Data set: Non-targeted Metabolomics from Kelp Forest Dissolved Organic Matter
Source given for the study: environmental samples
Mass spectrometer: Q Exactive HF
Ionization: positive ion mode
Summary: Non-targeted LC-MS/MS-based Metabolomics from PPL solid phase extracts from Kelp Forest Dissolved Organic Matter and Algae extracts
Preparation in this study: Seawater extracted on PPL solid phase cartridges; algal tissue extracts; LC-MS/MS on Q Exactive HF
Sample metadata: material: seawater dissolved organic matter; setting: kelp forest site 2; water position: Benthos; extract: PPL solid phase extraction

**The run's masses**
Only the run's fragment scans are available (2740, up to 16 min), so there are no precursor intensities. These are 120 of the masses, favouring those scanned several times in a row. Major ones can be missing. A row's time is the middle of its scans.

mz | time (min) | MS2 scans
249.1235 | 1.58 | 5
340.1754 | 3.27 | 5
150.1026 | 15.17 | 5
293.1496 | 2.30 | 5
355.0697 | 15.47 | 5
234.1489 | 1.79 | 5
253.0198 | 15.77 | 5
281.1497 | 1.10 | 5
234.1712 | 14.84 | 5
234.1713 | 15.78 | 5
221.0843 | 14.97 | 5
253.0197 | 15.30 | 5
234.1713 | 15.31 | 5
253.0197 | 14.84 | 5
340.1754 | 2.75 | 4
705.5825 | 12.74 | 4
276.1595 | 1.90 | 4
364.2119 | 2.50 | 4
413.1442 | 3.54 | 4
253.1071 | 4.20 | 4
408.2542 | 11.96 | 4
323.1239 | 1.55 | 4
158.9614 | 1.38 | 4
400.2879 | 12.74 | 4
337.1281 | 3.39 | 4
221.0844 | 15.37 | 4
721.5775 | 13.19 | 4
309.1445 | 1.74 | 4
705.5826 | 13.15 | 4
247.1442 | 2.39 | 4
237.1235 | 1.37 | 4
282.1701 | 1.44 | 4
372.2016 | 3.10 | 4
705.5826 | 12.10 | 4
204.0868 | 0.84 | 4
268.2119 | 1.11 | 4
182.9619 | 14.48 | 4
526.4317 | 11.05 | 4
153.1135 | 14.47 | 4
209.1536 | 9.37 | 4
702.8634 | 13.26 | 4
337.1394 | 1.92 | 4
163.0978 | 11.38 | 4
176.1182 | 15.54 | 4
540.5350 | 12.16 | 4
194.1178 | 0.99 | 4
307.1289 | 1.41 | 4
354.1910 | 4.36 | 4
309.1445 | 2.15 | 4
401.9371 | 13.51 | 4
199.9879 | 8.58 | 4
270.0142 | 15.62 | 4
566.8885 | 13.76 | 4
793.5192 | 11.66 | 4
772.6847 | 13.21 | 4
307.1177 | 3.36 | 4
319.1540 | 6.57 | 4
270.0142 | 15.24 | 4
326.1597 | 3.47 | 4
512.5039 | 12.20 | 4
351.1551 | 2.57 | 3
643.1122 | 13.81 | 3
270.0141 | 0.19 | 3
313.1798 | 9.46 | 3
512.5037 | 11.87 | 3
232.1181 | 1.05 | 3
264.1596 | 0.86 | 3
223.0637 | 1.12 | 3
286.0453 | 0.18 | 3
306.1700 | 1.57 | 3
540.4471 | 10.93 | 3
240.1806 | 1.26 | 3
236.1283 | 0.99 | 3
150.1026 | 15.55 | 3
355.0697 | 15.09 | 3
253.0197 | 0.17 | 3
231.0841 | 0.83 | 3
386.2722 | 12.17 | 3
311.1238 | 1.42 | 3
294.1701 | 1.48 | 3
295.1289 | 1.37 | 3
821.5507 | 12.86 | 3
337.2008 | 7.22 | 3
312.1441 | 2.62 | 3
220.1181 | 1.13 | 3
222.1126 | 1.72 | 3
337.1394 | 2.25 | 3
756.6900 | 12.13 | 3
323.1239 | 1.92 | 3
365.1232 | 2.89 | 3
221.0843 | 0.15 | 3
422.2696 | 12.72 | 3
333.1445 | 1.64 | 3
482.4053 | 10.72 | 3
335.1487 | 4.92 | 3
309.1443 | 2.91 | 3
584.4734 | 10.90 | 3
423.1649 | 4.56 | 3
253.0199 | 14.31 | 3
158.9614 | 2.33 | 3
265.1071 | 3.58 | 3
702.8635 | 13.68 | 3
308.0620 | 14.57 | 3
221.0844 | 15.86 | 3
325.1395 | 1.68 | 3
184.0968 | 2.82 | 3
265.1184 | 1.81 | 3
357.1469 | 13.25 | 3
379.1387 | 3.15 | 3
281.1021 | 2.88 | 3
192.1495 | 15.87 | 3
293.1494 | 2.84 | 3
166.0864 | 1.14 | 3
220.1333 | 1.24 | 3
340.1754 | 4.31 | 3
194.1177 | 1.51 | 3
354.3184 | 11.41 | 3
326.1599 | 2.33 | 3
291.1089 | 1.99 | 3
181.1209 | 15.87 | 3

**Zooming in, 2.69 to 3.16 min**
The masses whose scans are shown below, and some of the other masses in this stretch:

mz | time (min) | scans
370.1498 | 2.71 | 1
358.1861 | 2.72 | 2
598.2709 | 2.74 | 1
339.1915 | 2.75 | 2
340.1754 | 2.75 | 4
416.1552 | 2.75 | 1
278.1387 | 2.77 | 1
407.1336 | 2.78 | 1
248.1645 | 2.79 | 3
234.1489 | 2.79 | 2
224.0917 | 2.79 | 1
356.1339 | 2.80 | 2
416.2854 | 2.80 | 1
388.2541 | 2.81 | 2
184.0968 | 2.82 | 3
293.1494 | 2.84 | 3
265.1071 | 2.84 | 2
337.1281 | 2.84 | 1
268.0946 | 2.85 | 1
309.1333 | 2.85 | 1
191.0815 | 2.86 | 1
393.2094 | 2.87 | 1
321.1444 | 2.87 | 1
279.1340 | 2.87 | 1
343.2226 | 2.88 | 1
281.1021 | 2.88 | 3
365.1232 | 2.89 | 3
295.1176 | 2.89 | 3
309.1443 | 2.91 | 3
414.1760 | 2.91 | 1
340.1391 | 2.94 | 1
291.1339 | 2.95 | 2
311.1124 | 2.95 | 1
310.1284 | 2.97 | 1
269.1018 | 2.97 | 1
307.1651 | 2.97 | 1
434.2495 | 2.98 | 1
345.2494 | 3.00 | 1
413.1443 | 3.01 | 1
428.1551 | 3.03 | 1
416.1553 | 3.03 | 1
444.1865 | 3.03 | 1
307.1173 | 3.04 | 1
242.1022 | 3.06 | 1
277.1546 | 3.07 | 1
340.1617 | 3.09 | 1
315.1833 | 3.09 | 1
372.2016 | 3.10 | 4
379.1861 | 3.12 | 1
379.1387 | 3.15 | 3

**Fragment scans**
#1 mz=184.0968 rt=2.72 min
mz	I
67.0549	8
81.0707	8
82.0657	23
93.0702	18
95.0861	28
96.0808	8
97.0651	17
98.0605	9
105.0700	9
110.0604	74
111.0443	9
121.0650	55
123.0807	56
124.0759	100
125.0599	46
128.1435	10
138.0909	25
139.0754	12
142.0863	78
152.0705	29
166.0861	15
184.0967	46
Composition C9H14NO3+; not identified further.
Assigned peaks: 67.0549 C5H7+; 81.0707 C6H9+; 82.0657 C5H8N+; 93.0702 C7H9+ (loss of C2H5NO3); 95.0861 C7H11+ (loss of C2H3NO3); 96.0808 C6H10N+ (loss of C3H4O3); 97.0651 C6H9O+ (loss of C3H5NO2); 98.0605 C5H8NO+ (loss of C4H6O2); 105.0700 C8H9+ (loss of CH5NO3); 110.0604 C6H8NO+ (loss of C3H6O2); 111.0443 C6H7O2+ (loss of C3H7NO); 121.0650 C8H9O+ (loss of CH5NO2); 123.0807 C8H11O+ (loss of CH3NO2); 124.0759 C7H10NO+ (loss of C2H4O2); 125.0599 C7H9O2+ (loss of C2H5NO); 138.0909 C8H12NO+ (loss of CH2O2); 139.0754 C8H11O2+ (loss of CH3NO); 142.0863 C7H12NO2+ (loss of C2H2O); 152.0705 C8H10NO2+ (loss of CH4O); 166.0861 C9H12NO2+ (loss of H2O); 184.0967 precursor

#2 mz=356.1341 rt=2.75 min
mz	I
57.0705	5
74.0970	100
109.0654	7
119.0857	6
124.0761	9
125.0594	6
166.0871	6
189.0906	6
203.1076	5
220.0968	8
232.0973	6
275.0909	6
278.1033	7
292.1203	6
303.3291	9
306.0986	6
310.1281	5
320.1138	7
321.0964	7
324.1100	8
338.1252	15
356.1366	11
Ion C16H22NO8+, likely [M+H]+ of C16H21NO8; structure open.
Assigned peaks: 57.0705 C4H9+; 74.0970 C4H12N+; 109.0654 C7H9O+; 119.0857 C9H11+; 124.0761 C7H10NO+; 125.0594 C7H9O2+; 166.0871 C9H12NO2+; 189.0906 C12H13O2+; 203.1076 C13H15O2+; 220.0968 C12H14NO3+; 232.0973 C13H14NO3+; 278.1033 C14H16NO5+ (loss of C2H6O3); 306.0986 C15H16NO6+; 320.1138 C16H18NO6+ (loss of 2 H2O); 338.1252 C16H20NO7+ (loss of H2O); 356.1366 precursor

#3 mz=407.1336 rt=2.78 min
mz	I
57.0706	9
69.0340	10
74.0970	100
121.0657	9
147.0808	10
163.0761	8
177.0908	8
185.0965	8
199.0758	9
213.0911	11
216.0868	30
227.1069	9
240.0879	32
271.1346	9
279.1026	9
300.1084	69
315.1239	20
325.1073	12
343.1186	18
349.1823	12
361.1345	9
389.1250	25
Ion C20H23O9+, likely [M+H]+ of C20H22O9; structure open. Much of the strong signal is not assigned to this ion.

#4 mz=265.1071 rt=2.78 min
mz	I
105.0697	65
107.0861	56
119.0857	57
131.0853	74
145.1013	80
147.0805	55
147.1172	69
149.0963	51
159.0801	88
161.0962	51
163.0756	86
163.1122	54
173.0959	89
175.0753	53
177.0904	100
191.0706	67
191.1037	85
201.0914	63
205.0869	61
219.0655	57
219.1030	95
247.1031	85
Composition C14H17O5+; not identified further.
Assigned peaks: 105.0697 C8H9+; 107.0861 C8H11+; 119.0857 C9H11+; 131.0853 C10H11+; 145.1013 C11H13+; 147.0805 C10H11O+; 147.1172 C11H15+; 149.0963 C10H13O+; 159.0801 C11H11O+; 161.0962 C11H13O+; 163.0756 C10H11O2+; 163.1122 C11H15O+; 173.0959 C12H13O+ (loss of C2H4O4); 175.0753 C11H11O2+ (loss of C3H6O3); 191.0706 C11H11O3+ (loss of C3H6O2); 201.0914 C13H13O2+ (loss of CH2O2 + H2O); 205.0869 C12H13O3+ (loss of C2H4O2); 219.0655 C12H11O4+ (loss of C2H6O); 219.1030 C13H15O3+ (loss of CH2O2)

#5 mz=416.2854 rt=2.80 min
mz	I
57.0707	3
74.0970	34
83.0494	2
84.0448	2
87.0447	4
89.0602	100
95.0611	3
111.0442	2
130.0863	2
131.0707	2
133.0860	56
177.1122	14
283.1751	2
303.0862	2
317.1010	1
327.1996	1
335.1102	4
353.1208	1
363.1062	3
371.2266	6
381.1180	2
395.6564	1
Ion formula probably C18H42NO9+.
Assigned peaks: 87.0447 C4H7O2+; 89.0602 C4H9O2+; 133.0860 C6H13O3+; 177.1122 C8H17O4+

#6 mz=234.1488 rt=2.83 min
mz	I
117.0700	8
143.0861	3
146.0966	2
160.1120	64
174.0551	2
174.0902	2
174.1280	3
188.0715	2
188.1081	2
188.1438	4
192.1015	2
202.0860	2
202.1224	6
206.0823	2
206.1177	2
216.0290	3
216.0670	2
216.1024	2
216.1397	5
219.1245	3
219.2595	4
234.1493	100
Composition C14H20NO2+; not identified further.
Assigned peaks: 117.0700 C9H9+; 143.0861 C11H11+ (loss of C3H9NO2); 160.1120 C11H14N+ (loss of C3H6O2); 174.1280 C12H16N+ (loss of C2H4O2); 188.1438 C13H18N+ (loss of CH2O2); 202.1224 C13H16NO+ (loss of CH4O); 216.1397 C14H18NO+ (loss of H2O); 234.1493 precursor

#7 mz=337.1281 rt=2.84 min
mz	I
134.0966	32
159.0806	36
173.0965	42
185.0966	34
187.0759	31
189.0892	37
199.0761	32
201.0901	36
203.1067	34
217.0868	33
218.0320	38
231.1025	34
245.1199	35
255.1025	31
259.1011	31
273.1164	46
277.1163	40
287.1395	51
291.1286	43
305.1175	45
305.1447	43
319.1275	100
Low-mass fragments fit 134.0966 C9H12N+. No confident formula. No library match.

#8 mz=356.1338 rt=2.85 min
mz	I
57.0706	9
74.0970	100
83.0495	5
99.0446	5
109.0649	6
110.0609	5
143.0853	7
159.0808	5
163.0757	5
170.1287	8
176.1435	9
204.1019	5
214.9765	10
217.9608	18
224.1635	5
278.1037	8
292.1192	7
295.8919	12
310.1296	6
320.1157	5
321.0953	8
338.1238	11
Ion formula probably C16H22NO8+.
Assigned peaks: 57.0706 C4H9+; 74.0970 C4H12N+; 83.0495 C5H7O+; 99.0446 C5H7O2+; 109.0649 C7H9O+; 110.0609 C6H8NO+; 143.0853 C11H11+; 159.0808 C11H11O+; 163.0757 C10H11O2+; 176.1435 C12H18N+; 204.1019 C12H14NO2+; 278.1037 C14H16NO5+ (loss of C2H6O3); 292.1192 C15H18NO5+ (loss of CH2O2 + H2O); 310.1296 C15H20NO6+ (loss of CH2O2); 338.1238 C16H20NO7+ (loss of H2O)

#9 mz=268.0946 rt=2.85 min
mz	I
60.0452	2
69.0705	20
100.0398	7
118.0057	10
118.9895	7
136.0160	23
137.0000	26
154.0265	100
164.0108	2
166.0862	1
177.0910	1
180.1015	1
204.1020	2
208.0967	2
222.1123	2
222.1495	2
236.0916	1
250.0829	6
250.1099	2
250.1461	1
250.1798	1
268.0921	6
Probably not a sample metabolite as such: calcium adduct ion, CaC7H20N2O6+.

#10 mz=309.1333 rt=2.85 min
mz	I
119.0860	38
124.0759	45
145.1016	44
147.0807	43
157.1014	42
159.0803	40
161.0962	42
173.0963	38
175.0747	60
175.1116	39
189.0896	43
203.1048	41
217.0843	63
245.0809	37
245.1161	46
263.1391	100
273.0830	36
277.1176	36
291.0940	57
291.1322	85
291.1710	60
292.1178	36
Losses from the precursor: C6H10O5 to 147.0807. Low-mass fragments fit 161.0962 C11H13O+, 157.1014 C12H13+, 145.1016 C11H13+, 124.0759 C7H10NO+, 119.0860 C9H11+. No confident formula. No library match.

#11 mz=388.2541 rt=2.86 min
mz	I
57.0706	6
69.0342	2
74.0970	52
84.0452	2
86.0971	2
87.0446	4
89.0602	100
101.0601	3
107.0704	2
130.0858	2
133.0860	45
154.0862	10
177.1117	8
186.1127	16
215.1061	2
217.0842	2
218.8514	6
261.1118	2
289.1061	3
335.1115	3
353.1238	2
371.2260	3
Composition C16H38NO9+; not identified further.
Assigned peaks: 57.0706 C4H9+; 87.0446 C4H7O2+; 89.0602 C4H9O2+; 133.0860 C6H13O3+; 154.0862 C8H12NO2+; 177.1117 C8H17O4+; 186.1127 C9H16NO3+

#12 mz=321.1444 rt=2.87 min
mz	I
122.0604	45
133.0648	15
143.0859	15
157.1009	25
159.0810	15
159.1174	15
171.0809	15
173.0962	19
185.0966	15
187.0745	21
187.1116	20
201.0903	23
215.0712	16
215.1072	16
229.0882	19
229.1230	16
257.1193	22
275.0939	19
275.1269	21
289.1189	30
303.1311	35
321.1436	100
Ion C16H21N2O5+, likely [M+H]+ of C16H20N2O5; structure open.
Assigned peaks: 122.0604 C7H8NO+; 133.0648 C9H9O+; 143.0859 C11H11+; 157.1009 C12H13+; 159.0810 C11H11O+; 159.1174 C12H15+; 171.0809 C12H11O+; 173.0962 C12H13O+; 185.0966 C13H13O+; 187.1116 C13H15O+; 215.0712 C13H11O3+; 215.1072 C14H15O2+; 229.1230 C15H17O2+ (loss of CH4N2O3); 289.1189 C15H17N2O4+ (loss of CH4O); 321.1436 precursor
Ranked candidates for C16H20N2O5 [M+H]+: CC1CCC2C(OC(=O)C23CCN=N3)C(C)(O)C12C=CC(=O)O2: 20%; CC1CCC2C(OC(=O)C23CCN=N3)C2(C)OC(=O)C=CC12O: 10%; other: 70%

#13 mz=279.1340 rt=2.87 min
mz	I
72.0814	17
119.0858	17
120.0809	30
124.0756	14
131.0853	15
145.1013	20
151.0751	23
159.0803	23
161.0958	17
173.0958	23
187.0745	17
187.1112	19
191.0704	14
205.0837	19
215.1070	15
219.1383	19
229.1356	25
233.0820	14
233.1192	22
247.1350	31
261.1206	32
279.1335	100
Ion formula probably C14H19N2O4+. Possibly formed in the source.
Assigned peaks: 72.0814 C4H10N+; 119.0858 C9H11+; 120.0809 C8H10N+; 124.0756 C7H10NO+; 131.0853 C10H11+; 145.1013 C11H13+; 151.0751 C9H11O2+; 159.0803 C11H11O+; 161.0958 C11H13O+; 173.0958 C12H13O+; 191.0704 C11H11O3+ (loss of C3H8N2O); 233.0820 C13H13O4+ (loss of CH6N2); 279.1335 precursor

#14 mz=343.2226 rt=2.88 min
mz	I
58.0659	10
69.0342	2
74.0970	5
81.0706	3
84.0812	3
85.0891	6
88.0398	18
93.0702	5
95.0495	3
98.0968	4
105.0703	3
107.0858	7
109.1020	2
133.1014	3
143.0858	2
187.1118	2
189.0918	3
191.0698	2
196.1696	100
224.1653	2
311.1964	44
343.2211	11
Losses from the precursor: CH4O to 311.1964. Ranked ion formulas (unconfirmed): C17H31N2O5+ 0.55. Top candidate: [M+H]+ of C17H30N2O5. Assuming C17H31N2O5+: assigned ions: 311.1964 C16H27N2O4+, 196.1696 C12H22NO+, 107.0858 C8H11+, 93.0702 C7H9+, 88.0398 C3H6NO2+, 74.0970 C4H12N+, 58.0659 C3H8N+. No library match.

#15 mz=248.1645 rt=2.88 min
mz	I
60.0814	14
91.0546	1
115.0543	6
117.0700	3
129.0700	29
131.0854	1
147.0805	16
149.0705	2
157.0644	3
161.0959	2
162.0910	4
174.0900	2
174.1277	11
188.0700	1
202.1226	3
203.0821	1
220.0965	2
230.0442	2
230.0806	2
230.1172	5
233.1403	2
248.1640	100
Composition C15H22NO2+; not identified further.
Assigned peaks: 60.0814 C3H10N+; 91.0546 C7H7+; 115.0543 C9H7+; 117.0700 C9H9+; 129.0700 C10H9+; 131.0854 C10H11+; 147.0805 C10H11O+; 161.0959 C11H13O+ (loss of C4H9NO); 162.0910 C10H12NO+ (loss of C5H10O); 174.1277 C12H16N+ (loss of C3H6O2); 202.1226 C13H16NO+ (loss of C2H6O); 248.1640 precursor

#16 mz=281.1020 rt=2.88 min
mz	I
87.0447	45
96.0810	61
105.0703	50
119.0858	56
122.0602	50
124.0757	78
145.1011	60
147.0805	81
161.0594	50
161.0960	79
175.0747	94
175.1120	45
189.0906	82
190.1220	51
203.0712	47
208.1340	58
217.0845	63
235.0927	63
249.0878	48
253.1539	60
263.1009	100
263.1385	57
Ion C14H17O6+, likely [M+H]+ of C14H16O6; structure open. This scan alone may not settle the call.
Assigned peaks: 87.0447 C4H7O2+; 105.0703 C8H9+; 119.0858 C9H11+; 145.1011 C11H13+; 147.0805 C10H11O+; 161.0594 C10H9O2+; 161.0960 C11H13O+; 175.1120 C12H15O+; 189.0906 C12H13O2+ (loss of C2H4O4); 203.0712 C12H11O3+ (loss of C2H6O3)
Ranked candidates for C14H16O6 [M+H]+: CC12COC(=O)C1(O)C1CC3(CC(=O)O1)C2=CCC3O: 11%; CC12OC3(C)C4C(=O)OC1C1(C)OC4(C)C3C(=O)OC21: 5%; CC12OC3(C)C4OC(=O)C1C1(C)OC4(C)C3C(=O)OC21: 5%; other: 79%

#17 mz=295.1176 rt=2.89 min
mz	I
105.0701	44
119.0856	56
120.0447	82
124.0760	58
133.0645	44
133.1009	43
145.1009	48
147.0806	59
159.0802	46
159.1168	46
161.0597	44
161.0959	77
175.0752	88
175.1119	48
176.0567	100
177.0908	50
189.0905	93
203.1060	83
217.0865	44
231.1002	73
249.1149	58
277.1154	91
Ion C15H19O6+, likely [M+H]+ of C15H18O6; structure open.
Assigned peaks: 105.0701 C8H9+; 119.0856 C9H11+; 133.0645 C9H9O+; 133.1009 C10H13+; 145.1009 C11H13+; 147.0806 C10H11O+; 159.0802 C11H11O+; 159.1168 C12H15+; 161.0597 C10H9O2+; 161.0959 C11H13O+; 175.0752 C11H11O2+; 175.1119 C12H15O+; 177.0908 C11H13O2+; 189.0905 C12H13O2+; 217.0865 C13H13O3+ (loss of C2H6O3)

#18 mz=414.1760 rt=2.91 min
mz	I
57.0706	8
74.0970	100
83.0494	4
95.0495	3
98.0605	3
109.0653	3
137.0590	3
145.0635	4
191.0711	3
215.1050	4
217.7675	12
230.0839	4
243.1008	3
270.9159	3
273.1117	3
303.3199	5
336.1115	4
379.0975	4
Ion formula probably C19H28NO9+.
Assigned peaks: 57.0706 C4H9+; 74.0970 C4H12N+; 83.0494 C5H7O+
Ranked candidates for C19H27NO9 [M+H]+: CCN(CC)Cc1c(O)c(OC)c(O)c2c1C(=O)OC1C2OC(CO)C(O)C1O: 38%; other: 62%

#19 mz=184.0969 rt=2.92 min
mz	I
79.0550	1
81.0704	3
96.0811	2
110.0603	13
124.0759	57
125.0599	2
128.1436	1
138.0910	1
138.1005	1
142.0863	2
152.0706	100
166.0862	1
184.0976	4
Ion C9H14NO3+, likely [M+H]+ of C9H13NO3; structure open.
Assigned peaks: 110.0603 C6H8NO+ (loss of C3H6O2); 124.0759 C7H10NO+ (loss of C2H4O2); 152.0706 C8H10NO2+ (loss of CH4O); 184.0976 precursor

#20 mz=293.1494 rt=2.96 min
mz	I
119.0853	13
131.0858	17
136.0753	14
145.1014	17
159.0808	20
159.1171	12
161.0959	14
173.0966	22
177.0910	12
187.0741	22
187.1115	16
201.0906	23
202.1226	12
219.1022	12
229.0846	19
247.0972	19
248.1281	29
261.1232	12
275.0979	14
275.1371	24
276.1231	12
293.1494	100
Ion formula probably C15H21N2O4+. This scan alone may not settle the call.
Assigned peaks: 119.0853 C9H11+; 131.0858 C10H11+; 136.0753 C8H10NO+; 145.1014 C11H13+; 159.0808 C11H11O+; 159.1171 C12H15+; 161.0959 C11H13O+; 173.0966 C12H13O+; 177.0910 C11H13O2+; 187.1115 C13H15O+; 201.0906 C13H13O2+ (loss of C2H8N2O2); 202.1226 C13H16NO+ (loss of C2H5NO3); 219.1022 C13H15O3+ (loss of C2H6N2O); 247.0972 C14H15O4+ (loss of CH6N2); 248.1281 C14H18NO3+ (loss of CH3NO); 261.1232 C14H17N2O3+ (loss of CH4O); 276.1231 C15H18NO4+ (loss of NH3); 293.1494 precursor

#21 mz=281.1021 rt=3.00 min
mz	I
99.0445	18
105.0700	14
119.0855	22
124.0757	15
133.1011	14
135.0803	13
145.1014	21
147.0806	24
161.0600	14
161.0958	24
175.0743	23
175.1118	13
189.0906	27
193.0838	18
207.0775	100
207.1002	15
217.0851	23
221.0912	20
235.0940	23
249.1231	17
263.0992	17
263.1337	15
Ion C14H17O6+, likely [M+H]+ of C14H16O6; structure open.
Assigned peaks: 99.0445 C5H7O2+; 105.0700 C8H9+; 119.0855 C9H11+; 133.1011 C10H13+; 135.0803 C9H11O+; 145.1014 C11H13+; 147.0806 C10H11O+; 161.0600 C10H9O2+; 161.0958 C11H13O+; 175.1118 C12H15O+; 189.0906 C12H13O2+ (loss of C2H4O4)

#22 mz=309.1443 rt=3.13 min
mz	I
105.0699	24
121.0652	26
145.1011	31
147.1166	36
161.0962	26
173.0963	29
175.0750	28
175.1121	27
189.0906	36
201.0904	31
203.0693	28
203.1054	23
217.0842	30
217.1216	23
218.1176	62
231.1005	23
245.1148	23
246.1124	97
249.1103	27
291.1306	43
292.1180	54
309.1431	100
Losses from the precursor: NH3 to 292.1180. Ranked ion formulas (unconfirmed): C15H21N2O5+ 0.93. Top candidate: [M+H]+ of C15H20N2O5. Assuming C15H21N2O5+: fragments: 292.1180 C15H18NO5+, 246.1124 C14H16NO3+, 218.1176 C13H16NO2+, 189.0906 C12H13O2+, 175.1121 C12H15O+, 175.0750 C11H11O2+, 173.0963 C12H13O+, 161.0962 C11H13O+, 147.1166 C11H15+, 145.1011 C11H13+, 121.0652 C8H9O+, 105.0699 C8H9+. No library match.

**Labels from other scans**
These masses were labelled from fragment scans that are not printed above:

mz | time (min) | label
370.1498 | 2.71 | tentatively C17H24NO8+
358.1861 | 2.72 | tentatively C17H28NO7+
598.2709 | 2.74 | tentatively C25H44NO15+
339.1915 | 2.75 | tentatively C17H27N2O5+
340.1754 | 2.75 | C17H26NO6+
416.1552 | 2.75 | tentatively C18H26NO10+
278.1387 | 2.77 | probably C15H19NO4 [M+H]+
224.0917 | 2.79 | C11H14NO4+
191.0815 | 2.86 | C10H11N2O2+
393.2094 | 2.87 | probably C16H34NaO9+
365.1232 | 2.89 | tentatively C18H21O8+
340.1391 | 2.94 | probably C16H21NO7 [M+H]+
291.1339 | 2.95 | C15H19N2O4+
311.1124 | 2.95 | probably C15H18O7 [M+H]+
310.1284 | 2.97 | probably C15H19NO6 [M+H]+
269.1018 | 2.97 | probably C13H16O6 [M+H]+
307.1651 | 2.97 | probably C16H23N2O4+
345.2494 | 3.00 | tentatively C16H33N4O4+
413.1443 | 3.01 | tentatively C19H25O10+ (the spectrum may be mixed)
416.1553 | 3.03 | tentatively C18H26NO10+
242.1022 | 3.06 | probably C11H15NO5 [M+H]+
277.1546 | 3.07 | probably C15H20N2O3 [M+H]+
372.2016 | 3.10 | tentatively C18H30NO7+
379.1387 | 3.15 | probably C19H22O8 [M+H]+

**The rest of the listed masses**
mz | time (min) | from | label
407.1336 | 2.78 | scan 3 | probably C20H22O9 [M+H]+ (the spectrum may be mixed)
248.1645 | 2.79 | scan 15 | C15H22NO2+
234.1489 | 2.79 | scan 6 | C14H20NO2+
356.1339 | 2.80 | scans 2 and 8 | probably C16H21NO8 [M+H]+
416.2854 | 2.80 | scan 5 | tentatively C18H42NO9+, in a PEG-type series, so probably a contaminant
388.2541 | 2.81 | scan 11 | C16H38NO9+
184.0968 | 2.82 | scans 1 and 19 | probably C9H13NO3 [M+H]+
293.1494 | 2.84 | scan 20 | tentatively C15H21N2O4+
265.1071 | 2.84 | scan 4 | C14H17O5+
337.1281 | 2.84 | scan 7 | unassigned
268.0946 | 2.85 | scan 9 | probably a calcium adduct ion
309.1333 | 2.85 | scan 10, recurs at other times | unassigned (perhaps background, or a peak's tail)
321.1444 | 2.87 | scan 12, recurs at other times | probably C16H20N2O5 [M+H]+ (perhaps background, or a peak's tail)
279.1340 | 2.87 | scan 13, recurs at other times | tentatively C14H19N2O4+ (perhaps background, or a peak's tail)
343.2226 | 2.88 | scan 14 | unassigned
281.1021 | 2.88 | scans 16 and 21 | probably C14H16O6 [M+H]+
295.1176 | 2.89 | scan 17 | probably C15H18O6 [M+H]+
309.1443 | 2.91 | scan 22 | unassigned
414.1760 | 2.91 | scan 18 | tentatively C19H28NO9+
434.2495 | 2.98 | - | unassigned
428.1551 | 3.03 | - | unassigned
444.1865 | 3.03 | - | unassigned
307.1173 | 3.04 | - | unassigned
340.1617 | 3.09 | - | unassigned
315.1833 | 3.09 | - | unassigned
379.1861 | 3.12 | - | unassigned